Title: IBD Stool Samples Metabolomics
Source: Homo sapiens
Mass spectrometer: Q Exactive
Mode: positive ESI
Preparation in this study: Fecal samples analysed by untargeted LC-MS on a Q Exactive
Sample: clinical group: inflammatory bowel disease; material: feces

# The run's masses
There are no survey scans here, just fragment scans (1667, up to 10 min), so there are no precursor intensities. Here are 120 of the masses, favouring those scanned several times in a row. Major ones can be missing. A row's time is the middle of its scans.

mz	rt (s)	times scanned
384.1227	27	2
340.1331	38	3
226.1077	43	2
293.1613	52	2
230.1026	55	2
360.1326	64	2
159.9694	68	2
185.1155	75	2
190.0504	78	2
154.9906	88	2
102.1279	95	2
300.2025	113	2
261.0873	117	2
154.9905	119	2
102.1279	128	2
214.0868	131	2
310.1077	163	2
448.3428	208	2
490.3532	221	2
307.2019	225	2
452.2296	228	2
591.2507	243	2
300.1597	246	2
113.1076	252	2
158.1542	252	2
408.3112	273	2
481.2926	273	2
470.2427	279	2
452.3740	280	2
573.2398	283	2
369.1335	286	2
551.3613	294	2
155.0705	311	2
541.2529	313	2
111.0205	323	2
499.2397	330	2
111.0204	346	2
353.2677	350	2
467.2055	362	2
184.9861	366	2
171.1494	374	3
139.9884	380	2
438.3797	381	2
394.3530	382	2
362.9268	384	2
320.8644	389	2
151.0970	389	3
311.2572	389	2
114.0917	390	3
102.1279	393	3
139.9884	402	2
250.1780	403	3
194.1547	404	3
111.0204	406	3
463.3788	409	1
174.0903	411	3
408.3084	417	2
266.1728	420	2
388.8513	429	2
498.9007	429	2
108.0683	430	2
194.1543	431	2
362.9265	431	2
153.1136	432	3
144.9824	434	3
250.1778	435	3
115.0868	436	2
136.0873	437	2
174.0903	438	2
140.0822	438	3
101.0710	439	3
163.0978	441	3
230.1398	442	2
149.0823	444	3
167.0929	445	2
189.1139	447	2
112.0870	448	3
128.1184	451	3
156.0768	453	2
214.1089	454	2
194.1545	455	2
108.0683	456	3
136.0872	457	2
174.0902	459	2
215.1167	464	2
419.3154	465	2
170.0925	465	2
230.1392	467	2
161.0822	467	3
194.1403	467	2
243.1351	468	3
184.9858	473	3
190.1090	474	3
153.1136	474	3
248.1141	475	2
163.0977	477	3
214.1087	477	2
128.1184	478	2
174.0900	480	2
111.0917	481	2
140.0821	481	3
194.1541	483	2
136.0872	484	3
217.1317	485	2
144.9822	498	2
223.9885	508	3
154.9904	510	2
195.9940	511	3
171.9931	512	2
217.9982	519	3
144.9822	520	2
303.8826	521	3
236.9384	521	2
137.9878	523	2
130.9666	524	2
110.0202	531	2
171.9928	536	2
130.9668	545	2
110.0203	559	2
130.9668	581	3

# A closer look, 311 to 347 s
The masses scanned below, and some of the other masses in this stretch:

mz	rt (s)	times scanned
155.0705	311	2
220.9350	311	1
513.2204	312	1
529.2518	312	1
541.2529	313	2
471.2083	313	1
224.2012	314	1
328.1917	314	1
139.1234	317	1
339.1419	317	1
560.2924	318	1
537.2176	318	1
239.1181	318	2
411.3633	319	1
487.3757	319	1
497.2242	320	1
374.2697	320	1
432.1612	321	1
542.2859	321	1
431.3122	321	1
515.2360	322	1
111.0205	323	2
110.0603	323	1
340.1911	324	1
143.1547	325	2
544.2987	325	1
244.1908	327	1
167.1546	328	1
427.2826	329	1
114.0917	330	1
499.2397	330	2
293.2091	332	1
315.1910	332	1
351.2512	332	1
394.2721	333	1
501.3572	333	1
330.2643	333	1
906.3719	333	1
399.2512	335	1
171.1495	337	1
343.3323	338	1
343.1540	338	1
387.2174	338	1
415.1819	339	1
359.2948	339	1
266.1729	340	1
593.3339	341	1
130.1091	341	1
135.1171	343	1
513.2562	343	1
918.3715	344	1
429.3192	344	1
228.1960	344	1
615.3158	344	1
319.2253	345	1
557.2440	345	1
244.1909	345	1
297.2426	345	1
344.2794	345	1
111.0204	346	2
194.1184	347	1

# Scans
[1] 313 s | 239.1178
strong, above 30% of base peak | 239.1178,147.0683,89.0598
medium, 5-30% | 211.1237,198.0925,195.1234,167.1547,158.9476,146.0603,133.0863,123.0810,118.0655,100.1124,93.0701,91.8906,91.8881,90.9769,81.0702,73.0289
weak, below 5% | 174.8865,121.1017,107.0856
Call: Best ion formula, uncertain: C15H15N2O+. A better scan would help confirm this.

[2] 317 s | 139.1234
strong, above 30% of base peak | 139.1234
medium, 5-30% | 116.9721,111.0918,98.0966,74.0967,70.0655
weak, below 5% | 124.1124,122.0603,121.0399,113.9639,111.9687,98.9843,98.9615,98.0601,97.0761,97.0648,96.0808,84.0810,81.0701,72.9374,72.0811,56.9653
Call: Best ion formula, uncertain: C8H15N2+. This spectrum alone may not be enough to confirm it.
Fragment ions:
- m/z 70.0655 C4H8N+ (C4H7N lost)
- m/z 72.0811 C4H10N+ (C4H5N lost)
- m/z 74.0967 C4H12N+ (C4H3N lost)
- m/z 81.0701 C6H9+ (C2H6N2 lost)
- m/z 84.0810 C5H10N+ (C3H5N lost)
- m/z 96.0808 C6H10N+ (C2H5N lost)
- m/z 97.0761 C5H9N2+ (C3H6 lost)
- m/z 98.0966 C6H12N+ (C2H3N lost)
- m/z 111.0918 C6H11N2+ (C2H4 lost)
- m/z 139.1234 C8H15N2+ (precursor)

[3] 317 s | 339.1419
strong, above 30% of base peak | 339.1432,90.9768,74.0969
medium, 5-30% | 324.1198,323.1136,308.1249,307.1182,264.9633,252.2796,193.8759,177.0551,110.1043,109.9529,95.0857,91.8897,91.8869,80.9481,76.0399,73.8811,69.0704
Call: Small ions: 95.0857 C7H11+, 76.0399 C2H6NO2+, 74.0969 C4H12N+, 69.0704 C5H9+.

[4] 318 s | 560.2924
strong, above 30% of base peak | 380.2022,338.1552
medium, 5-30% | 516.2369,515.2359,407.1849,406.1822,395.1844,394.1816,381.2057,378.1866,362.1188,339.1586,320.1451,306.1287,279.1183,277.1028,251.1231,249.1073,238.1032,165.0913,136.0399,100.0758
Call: Precursor loses C2H7N to 515.2359. Small ions: 100.0758 C5H10NO+.

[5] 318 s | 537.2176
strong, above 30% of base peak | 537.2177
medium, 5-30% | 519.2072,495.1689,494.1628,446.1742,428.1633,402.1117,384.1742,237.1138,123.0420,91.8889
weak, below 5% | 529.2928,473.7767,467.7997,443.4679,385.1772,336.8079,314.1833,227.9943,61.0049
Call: C31H31FN2NaO4+; most likely C31H31FN2O4 as [M+Na]+. No structure assigned. Another ion of the same compound would help confirm this.
Fragment ions:
- m/z 123.0420 C5H8NaO2+
- m/z 385.1772 C24H26NaO3+ (C7H5FN2O lost)
- m/z 494.1628 C28H24FN2NaO4+•
- m/z 495.1689 C28H25FN2NaO4+ (C3H6 lost)
- m/z 519.2072 C31H29FN2NaO3+ (H2O lost)
- m/z 537.2177 C31H31FN2NaO4+ (precursor)

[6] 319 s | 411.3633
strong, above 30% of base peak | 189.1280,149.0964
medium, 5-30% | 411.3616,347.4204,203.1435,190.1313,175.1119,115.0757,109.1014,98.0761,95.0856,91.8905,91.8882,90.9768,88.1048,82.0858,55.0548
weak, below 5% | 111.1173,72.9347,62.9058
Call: Tentatively CC(C)=CCCC(C)CCCC(C)=CCCC1(C)CCc2cc(C)c(C)c(C)c2O1 or a related isomer (C29H46O, [M+H]+). Likely class: Prenol lipids.
Fragment ions:
- m/z 55.0548 C4H7+
- m/z 95.0856 C7H11+
- m/z 109.1014 C8H13+
- m/z 111.1173 C8H15+
- m/z 149.0964 C10H13O+
- m/z 175.1119 C12H15O+
- m/z 189.1280 C13H17O+
- m/z 203.1435 C14H19O+
- m/z 411.3616 C29H47O+ (precursor)
Chance of each structure:
- CC(C)=CCCC(C)CCCC(C)=CCCC1(C)CCc2cc(C)c(C)c(C)c2O1 as [M+H]+: 9%
- CC(C)=CCCC(C)CCCC(C)CCCC1(C)CCc2c(C)c(O)c(C)c(C)c2O1 as [M+H-H2O]+: 6%
- CC(C)=CCCC(C)CCCC(C)=CCCC1(C)CCc2c(C)cc(C)c(C)c2O1 as [M+H]+ (in silico): 3%
- other: 82%

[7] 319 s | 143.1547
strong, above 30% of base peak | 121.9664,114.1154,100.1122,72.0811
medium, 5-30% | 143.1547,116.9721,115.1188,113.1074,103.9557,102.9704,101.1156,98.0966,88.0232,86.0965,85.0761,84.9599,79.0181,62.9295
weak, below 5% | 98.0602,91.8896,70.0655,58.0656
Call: C8H19N2+; most likely C8H18N2 as [M+H]+. No structure assigned.
Fragment ions:
- m/z 72.0811 C4H10N+ (C4H9N lost)
- m/z 85.0761 C4H9N2+ (C4H10 lost)
- m/z 86.0965 C5H12N+ (C3H7N lost)
- m/z 98.0966 C6H12N+ (C2H7N lost)
- m/z 100.1122 C6H14N+ (C2H5N lost)
- m/z 113.1074 C6H13N2+ (C2H6 lost)
- m/z 143.1547 C8H19N2+ (precursor)

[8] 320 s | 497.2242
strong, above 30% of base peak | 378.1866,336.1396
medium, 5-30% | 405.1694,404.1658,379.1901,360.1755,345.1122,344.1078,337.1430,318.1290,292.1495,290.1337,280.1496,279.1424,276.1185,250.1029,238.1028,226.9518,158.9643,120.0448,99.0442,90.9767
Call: Best ion formula, uncertain: C31H30FN2O3+. Another ion of the same compound would help confirm this.
Fragment ions:
- m/z 99.0442 C5H7O2+
- m/z 120.0448 C7H6NO+
- m/z 238.1028 C16H13FN+
- m/z 250.1029 C17H13FN+
- m/z 276.1185 C19H15FN+
- m/z 280.1496 C19H19FN+
- m/z 290.1337 C20H17FN+
- m/z 292.1495 C20H19FN+
- m/z 344.1078 C22H15FNO2+ (C9H15NO lost)

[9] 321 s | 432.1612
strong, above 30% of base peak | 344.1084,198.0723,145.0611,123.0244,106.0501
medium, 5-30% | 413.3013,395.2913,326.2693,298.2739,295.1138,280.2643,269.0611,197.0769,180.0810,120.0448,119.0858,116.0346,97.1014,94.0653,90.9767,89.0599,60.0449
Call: Small ions: 145.0611 C5H9N2O3+, 119.0858 C9H11+, 116.0346 C4H6NO3+, 106.0501 C3H8NO3+, 97.1014 C7H13+, 94.0653 C6H8N+, 89.0599 C4H9O2+, 60.0449 C2H6NO+.

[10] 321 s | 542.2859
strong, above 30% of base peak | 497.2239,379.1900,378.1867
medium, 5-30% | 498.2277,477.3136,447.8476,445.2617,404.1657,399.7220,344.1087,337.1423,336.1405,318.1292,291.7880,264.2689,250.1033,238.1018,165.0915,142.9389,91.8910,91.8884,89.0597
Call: Small ions: 165.0915 C10H13O2+, 89.0597 C4H9O2+.

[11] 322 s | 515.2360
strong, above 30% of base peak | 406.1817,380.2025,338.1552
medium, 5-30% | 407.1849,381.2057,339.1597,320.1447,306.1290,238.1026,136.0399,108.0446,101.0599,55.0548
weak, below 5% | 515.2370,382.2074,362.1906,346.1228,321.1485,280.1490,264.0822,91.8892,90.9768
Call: Appears at about the same time as scan 5, and together they fit one molecule, C31H31FN2O4, as [M+Na]+ there and [M+H]+ here. The ion is then C31H32FN2O4+.
Fragment ions:
- m/z 55.0548 C4H7+
- m/z 101.0599 C5H9O2+
- m/z 108.0446 C6H6NO+
- m/z 238.1026 C16H13FN+
- m/z 515.2370 C31H32FN2O4+ (precursor)
Chance of each structure for C31H31FN2O4 [M+H]+:
- CC(C)c1c(C(=O)Nc2ccc(O)cc2)c(-c2ccccc2)c(-c2ccc(F)cc2)n1CCCCC(=O)O (in silico): 16%
- other: 84%

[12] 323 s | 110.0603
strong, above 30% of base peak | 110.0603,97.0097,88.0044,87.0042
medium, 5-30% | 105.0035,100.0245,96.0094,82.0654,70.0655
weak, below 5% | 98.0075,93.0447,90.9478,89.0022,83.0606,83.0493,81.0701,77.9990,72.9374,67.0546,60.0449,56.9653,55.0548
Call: Best ion formula, uncertain: C6H8NO+. Another ion of the same compound would help confirm this. Some main peaks are unassigned, so the spectrum may be mixed.

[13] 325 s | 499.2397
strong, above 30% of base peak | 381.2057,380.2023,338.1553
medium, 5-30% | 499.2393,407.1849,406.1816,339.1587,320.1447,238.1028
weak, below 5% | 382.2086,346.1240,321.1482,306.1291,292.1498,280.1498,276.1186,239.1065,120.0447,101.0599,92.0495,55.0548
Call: [M+H]+ of C31H31FN2O3, probably CC(C)c1c(C(=O)Nc2ccccc2)c(-c2ccccc2)c(-c2ccc(F)cc2)n1CCCCC(=O)O. Likely class: Pyrroles.
Fragment ions:
- m/z 101.0599 C5H9O2+ (piece *CCCCC(=O)O)
- m/z 120.0447 C7H6NO+ (piece *C(=O)Nc1ccccc1)
- m/z 238.1028 C16H13FN+
- m/z 346.1240 C22H17FNO2+ (C9H15NO lost)
- m/z 499.2393 C31H32FN2O3+ (precursor)
Chance of each structure for C31H31FN2O3 [M+H]+:
- CC(C)c1c(C(=O)Nc2ccccc2)c(-c2ccccc2)c(-c2ccc(F)cc2)n1CCCCC(=O)O: 74%
- other: 26%

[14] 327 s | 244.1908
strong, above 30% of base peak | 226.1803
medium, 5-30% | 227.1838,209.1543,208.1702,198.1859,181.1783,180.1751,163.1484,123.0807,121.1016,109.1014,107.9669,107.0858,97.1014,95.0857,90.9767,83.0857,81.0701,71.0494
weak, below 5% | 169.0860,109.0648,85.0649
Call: C13H26NO3+; most likely C13H25NO3 as [M+H]+. No structure assigned. Likely class: Fatty Acyls.
Fragment ions:
- m/z 71.0494 C4H7O+ (C9H19NO2 lost)
- m/z 81.0701 C6H9+ (C7H17NO3 lost)
- m/z 83.0857 C6H11+ (C7H15NO3 lost)
- m/z 85.0649 C5H9O+ (C8H17NO2 lost)
- m/z 95.0857 C7H11+ (C6H15NO3 lost)
- m/z 97.1014 C7H13+ (C6H13NO3 lost)
- m/z 107.0858 C8H11+
- m/z 109.0648 C7H9O+
- m/z 109.1014 C8H13+ (C5H13NO3 lost)
- m/z 121.1016 C9H13+
- m/z 123.0807 C8H11O+
- m/z 163.1484 C12H19+
- m/z 180.1751 C12H22N+ (CH2O2 + H2O lost)
- m/z 198.1859 C12H24NO+ (CH2O2 lost)
- m/z 208.1702 C13H22NO+ (2 H2O lost)
- m/z 209.1543 C13H21O2+ (H2O + NH3 lost)
- m/z 226.1803 C13H24NO2+ (H2O lost)
Chance of each structure for C13H25NO3 [M+H]+:
- 13-amino-13-oxotridecanoic acid, NC(=O)CCCCCCCCCCCC(=O)O (in silico): 13%
- N-Undecanoylglycine, CCCCCCCCCCC(=O)NCC(=O)O: 5%
- other: 82%

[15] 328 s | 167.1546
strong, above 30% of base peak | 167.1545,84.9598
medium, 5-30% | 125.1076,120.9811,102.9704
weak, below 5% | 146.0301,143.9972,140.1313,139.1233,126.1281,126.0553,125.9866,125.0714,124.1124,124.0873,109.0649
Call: Best ion formula, uncertain: C10H19N2+. This spectrum alone may not be enough to confirm it.

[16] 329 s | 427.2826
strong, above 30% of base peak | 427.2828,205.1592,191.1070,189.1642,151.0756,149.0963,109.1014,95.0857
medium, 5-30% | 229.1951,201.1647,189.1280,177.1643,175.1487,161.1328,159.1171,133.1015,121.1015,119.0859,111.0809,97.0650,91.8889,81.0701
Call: Formula candidates: C20H44O7P+, score 0.18; C25H40NaO4+, score 0.10. Small ions: 161.1328 C12H17+, 159.1171 C12H15+, 149.0963 C10H13O+, 133.1015 C10H13+, 121.1015 C9H13+, 119.0859 C9H11+, 111.0809 C7H11O+, 109.1014 C8H13+, 97.0650 C6H9O+, 95.0857 C7H11+, 81.0701 C6H9+.

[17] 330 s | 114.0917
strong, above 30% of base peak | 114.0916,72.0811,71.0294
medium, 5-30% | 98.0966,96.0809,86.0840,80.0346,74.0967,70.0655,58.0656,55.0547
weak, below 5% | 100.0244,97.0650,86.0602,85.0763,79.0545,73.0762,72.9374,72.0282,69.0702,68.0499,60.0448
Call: C6H12NO+; most likely C6H11NO as [M+H]+. No structure assigned.
Fragment ions:
- m/z 55.0547 C4H7+ (C2H5NO lost)
- m/z 58.0656 C3H8N+ (C3H4O lost)
- m/z 68.0499 C4H6N+ (C2H6O lost)
- m/z 69.0702 C5H9+ (CH3NO lost)
- m/z 70.0655 C4H8N+ (C2H4O lost)
- m/z 72.0811 C4H10N+ (C2H2O lost)
- m/z 79.0545 C6H7+ (H2O + NH3 lost)
- m/z 86.0602 C4H8NO+ (C2H4 lost)
- m/z 96.0809 C6H10N+ (H2O lost)
- m/z 97.0650 C6H9O+ (NH3 lost)
- m/z 114.0916 C6H12NO+ (precursor)
Chance of each structure for C6H11NO [M+H]+:
- 3-iminohexan-2-one, CCCC(=N)C(C)=O: 8%
- 2-Acetylpyrrolidine, CC(=O)C1CCCN1: 5%
- 5-iminohexan-2-one, CC(=N)CCC(C)=O: 3%
- other: 84%

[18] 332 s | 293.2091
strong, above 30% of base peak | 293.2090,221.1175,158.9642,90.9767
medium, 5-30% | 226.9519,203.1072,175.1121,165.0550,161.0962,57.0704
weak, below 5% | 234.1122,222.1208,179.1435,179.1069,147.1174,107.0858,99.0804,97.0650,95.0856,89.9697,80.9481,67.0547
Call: Best ion formula, uncertain: C16H30NaO3+. Another ion of the same compound would help confirm this. Some main peaks are unassigned, so the spectrum may be mixed.

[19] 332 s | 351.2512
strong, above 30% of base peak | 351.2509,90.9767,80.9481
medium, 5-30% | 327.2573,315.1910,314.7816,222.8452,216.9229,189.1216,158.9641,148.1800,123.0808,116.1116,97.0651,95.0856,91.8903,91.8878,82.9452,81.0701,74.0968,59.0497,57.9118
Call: Best ion formula, uncertain: C19H36NaO4+. A better scan would help confirm this. Some main peaks are unassigned, so the spectrum may be mixed.

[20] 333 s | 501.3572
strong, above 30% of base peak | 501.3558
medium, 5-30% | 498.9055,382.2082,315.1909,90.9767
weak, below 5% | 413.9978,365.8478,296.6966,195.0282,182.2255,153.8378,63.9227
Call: Best ion formula, uncertain: C29H50NaO5+. Another ion of the same compound would help confirm this.

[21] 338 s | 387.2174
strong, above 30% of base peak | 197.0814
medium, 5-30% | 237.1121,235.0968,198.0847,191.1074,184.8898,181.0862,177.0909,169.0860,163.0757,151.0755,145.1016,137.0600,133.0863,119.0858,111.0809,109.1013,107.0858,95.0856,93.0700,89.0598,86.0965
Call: Small ions: 145.1016 C11H13+, 133.0863 C6H13O3+, 119.0858 C9H11+, 111.0809 C7H11O+, 109.1013 C8H13+, 107.0858 C8H11+, 95.0856 C7H11+, 93.0700 C7H9+, 89.0598 C4H9O2+, 86.0965 C5H12N+. Often a marker: 89.0598 (polyethylene glycol unit), 86.0965 (leucine or isoleucine immonium); isomers are possible.

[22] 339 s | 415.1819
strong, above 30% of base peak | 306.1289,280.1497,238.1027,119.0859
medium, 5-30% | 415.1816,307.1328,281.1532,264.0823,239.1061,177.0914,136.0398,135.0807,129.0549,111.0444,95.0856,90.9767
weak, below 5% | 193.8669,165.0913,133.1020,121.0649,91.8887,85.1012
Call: C26H24FN2O2+; most likely C26H23FN2O2 as [M+H]+. No structure assigned.
Fragment ions:
- m/z 85.1012 C6H13+
- m/z 95.0856 C7H11+
- m/z 111.0444 C6H7O2+
- m/z 119.0859 C9H11+
- m/z 121.0649 C8H9O+
- m/z 135.0807 C9H11O+
- m/z 136.0398 C7H6NO2+
- m/z 165.0913 C10H13O2+
- m/z 177.0914 C11H13O2+
- m/z 238.1027 C16H13FN+ (C10H11NO2 lost)
- m/z 264.0823 C17H11FNO+ (C9H13NO lost)
- m/z 280.1497 C19H19FN+ (C7H5NO2 lost)
- m/z 415.1816 C26H24FN2O2+ (precursor)

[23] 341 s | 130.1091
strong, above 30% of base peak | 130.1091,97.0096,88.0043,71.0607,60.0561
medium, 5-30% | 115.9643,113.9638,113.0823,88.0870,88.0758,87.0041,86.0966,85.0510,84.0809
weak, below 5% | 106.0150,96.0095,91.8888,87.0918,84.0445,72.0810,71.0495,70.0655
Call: C4H12N5+; most likely C4H11N5 as [M+H]+. No structure assigned.
Fragment ions:
- m/z 71.0607 C3H7N2+ (CH5N3 lost)
- m/z 88.0870 C3H10N3+ (CH2N2 lost)
- m/z 113.0823 C4H9N4+ (NH3 lost)
- m/z 130.1091 C4H12N5+ (precursor)

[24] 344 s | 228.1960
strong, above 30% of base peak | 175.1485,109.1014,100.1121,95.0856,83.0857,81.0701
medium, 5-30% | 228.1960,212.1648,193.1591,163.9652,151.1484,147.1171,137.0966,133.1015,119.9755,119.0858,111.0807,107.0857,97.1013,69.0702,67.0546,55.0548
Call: Ion formula C13H26NO2+; adduct and structure open. Likely class: Fatty Acyls.
Fragment ions:
- m/z 55.0548 C4H7+ (C9H19NO2 lost)
- m/z 67.0546 C5H7+ (C8H19NO2 lost)
- m/z 69.0702 C5H9+ (C8H17NO2 lost)
- m/z 81.0701 C6H9+ (C7H17NO2 lost)
- m/z 83.0857 C6H11+ (C7H15NO2 lost)
- m/z 95.0856 C7H11+ (C6H15NO2 lost)
- m/z 97.1013 C7H13+ (C6H13NO2 lost)
- m/z 100.1121 C6H14N+ (C7H12O2 lost)
- m/z 107.0857 C8H11+
- m/z 109.1014 C8H13+ (C5H13NO2 lost)
- m/z 111.0807 C7H11O+ (C6H15NO lost)
- m/z 119.0858 C9H11+
- m/z 133.1015 C10H13+
- m/z 147.1171 C11H15+
- m/z 151.1484 C11H19+ (C2H7NO2 lost)
- m/z 175.1485 C13H19+ (2 H2O + NH3 lost)
- m/z 193.1591 C13H21O+ (H2O + NH3 lost)
- m/z 212.1648 C12H22NO2+ (CH4 lost)
- m/z 228.1960 C13H26NO2+ (precursor)

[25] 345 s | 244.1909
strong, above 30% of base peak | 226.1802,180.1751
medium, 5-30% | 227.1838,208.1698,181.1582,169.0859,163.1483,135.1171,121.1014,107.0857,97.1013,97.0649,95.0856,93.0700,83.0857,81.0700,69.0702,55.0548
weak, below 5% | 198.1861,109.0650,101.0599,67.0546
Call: C13H26NO3+; most likely C13H25NO3 as [M+H]+. No structure assigned. Likely class: Fatty Acyls.
Fragment ions:
- m/z 55.0548 C4H7+ (C9H19NO3 lost)
- m/z 67.0546 C5H7+ (C8H19NO3 lost)
- m/z 69.0702 C5H9+ (C8H17NO3 lost)
- m/z 81.0700 C6H9+ (C7H17NO3 lost)
- m/z 83.0857 C6H11+ (C7H15NO3 lost)
- m/z 93.0700 C7H9+
- m/z 95.0856 C7H11+ (C6H15NO3 lost)
- m/z 97.0649 C6H9O+ (C7H17NO2 lost)
- m/z 97.1013 C7H13+ (C6H13NO3 lost)
- m/z 101.0599 C5H9O2+ (C8H17NO lost)
- m/z 107.0857 C8H11+
- m/z 109.0650 C7H9O+
- m/z 121.1014 C9H13+
- m/z 135.1171 C10H15+
- m/z 163.1483 C12H19+
- m/z 180.1751 C12H22N+ (CH2O2 + H2O lost)
- m/z 181.1582 C12H21O+ (CH5NO2 lost)
- m/z 198.1861 C12H24NO+ (CH2O2 lost)
- m/z 208.1698 C13H22NO+ (2 H2O lost)
- m/z 226.1802 C13H24NO2+ (H2O lost)
Chance of each structure for C13H25NO3 [M+H]+:
- 13-amino-13-oxotridecanoic acid, NC(=O)CCCCCCCCCCCC(=O)O (in silico): 21%
- other: 79%

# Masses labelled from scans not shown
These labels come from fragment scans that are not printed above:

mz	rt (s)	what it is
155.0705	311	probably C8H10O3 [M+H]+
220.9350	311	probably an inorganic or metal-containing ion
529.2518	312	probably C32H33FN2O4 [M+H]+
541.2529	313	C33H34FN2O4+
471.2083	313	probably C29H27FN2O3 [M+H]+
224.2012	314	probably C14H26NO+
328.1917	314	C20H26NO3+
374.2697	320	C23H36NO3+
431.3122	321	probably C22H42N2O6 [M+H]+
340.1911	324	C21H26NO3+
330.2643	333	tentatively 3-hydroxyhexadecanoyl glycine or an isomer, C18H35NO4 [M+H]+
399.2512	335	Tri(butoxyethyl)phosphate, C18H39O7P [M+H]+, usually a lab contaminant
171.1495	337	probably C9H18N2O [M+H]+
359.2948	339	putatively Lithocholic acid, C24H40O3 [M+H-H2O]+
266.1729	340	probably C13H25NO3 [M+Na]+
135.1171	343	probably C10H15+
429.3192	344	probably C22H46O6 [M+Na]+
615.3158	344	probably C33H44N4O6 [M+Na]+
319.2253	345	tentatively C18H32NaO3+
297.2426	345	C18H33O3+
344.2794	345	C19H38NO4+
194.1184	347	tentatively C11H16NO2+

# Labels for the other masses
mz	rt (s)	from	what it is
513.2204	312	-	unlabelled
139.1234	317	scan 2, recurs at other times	tentatively C8H15N2+ (perhaps background, or a peak's tail)
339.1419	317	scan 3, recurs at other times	unlabelled (perhaps background, or a peak's tail)
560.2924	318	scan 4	unlabelled
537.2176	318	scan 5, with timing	probably [M+Na]+ of the molecule that gives 515.2360 (C31H31FN2O4)
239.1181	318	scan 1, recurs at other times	tentatively C15H15N2O+ (perhaps background, or a peak's tail)
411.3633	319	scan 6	tentatively CC(C)=CCCC(C)CCCC(C)=CCCC1(C)CCc2cc(C)c(C)c(C)c2O1 or an isomer, C29H46O [M+H]+
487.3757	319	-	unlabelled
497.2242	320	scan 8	tentatively C31H30FN2O3+
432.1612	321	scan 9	unlabelled
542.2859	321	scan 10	unlabelled
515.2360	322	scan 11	probably C31H31FN2O4 [M+H]+
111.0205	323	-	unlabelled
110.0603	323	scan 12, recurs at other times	tentatively C6H8NO+ (the spectrum may be mixed) (perhaps background, or a peak's tail)
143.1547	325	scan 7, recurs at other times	probably C8H18N2 [M+H]+ (perhaps background, or a peak's tail)
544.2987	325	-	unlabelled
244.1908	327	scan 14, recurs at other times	probably C13H25NO3 [M+H]+ (perhaps background, or a peak's tail)
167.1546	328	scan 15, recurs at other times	tentatively C10H19N2+ (perhaps background, or a peak's tail)
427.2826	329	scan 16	unlabelled
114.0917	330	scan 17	probably C6H11NO [M+H]+
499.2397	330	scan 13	likely CC(C)c1c(C(=O)Nc2ccccc2)c(-c2ccccc2)c(-c2ccc(F)cc2)n1CCCCC(=O)O, C31H31FN2O3 [M+H]+
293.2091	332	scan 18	tentatively C16H30NaO3+ (the spectrum may be mixed)
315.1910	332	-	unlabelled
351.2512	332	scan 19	tentatively C19H36NaO4+ (the spectrum may be mixed)
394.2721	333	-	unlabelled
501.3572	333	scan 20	tentatively C29H50NaO5+
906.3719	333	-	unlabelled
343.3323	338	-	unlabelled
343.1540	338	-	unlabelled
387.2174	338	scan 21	unlabelled
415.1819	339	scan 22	probably C26H23FN2O2 [M+H]+
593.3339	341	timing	probably [M+H]+ of the molecule that gives 615.3158 (C33H44N4O6)
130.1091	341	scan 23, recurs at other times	probably C4H11N5 [M+H]+ (perhaps background, or a peak's tail)
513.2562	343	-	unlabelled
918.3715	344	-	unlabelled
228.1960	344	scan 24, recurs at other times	C13H26NO2+ (perhaps background, or a peak's tail)
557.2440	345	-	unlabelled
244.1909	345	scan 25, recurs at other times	probably C13H25NO3 [M+H]+ (perhaps background, or a peak's tail)
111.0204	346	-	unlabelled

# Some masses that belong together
- At 322 s, 2 masses probably come from one molecule, C31H31FN2O4: 515.2360 [M+H]+ and 537.2176 [M+Na]+.
- At 344 s, 2 masses probably come from one molecule, C33H44N4O6: 615.3158 [M+Na]+ and 593.3339 [M+H]+.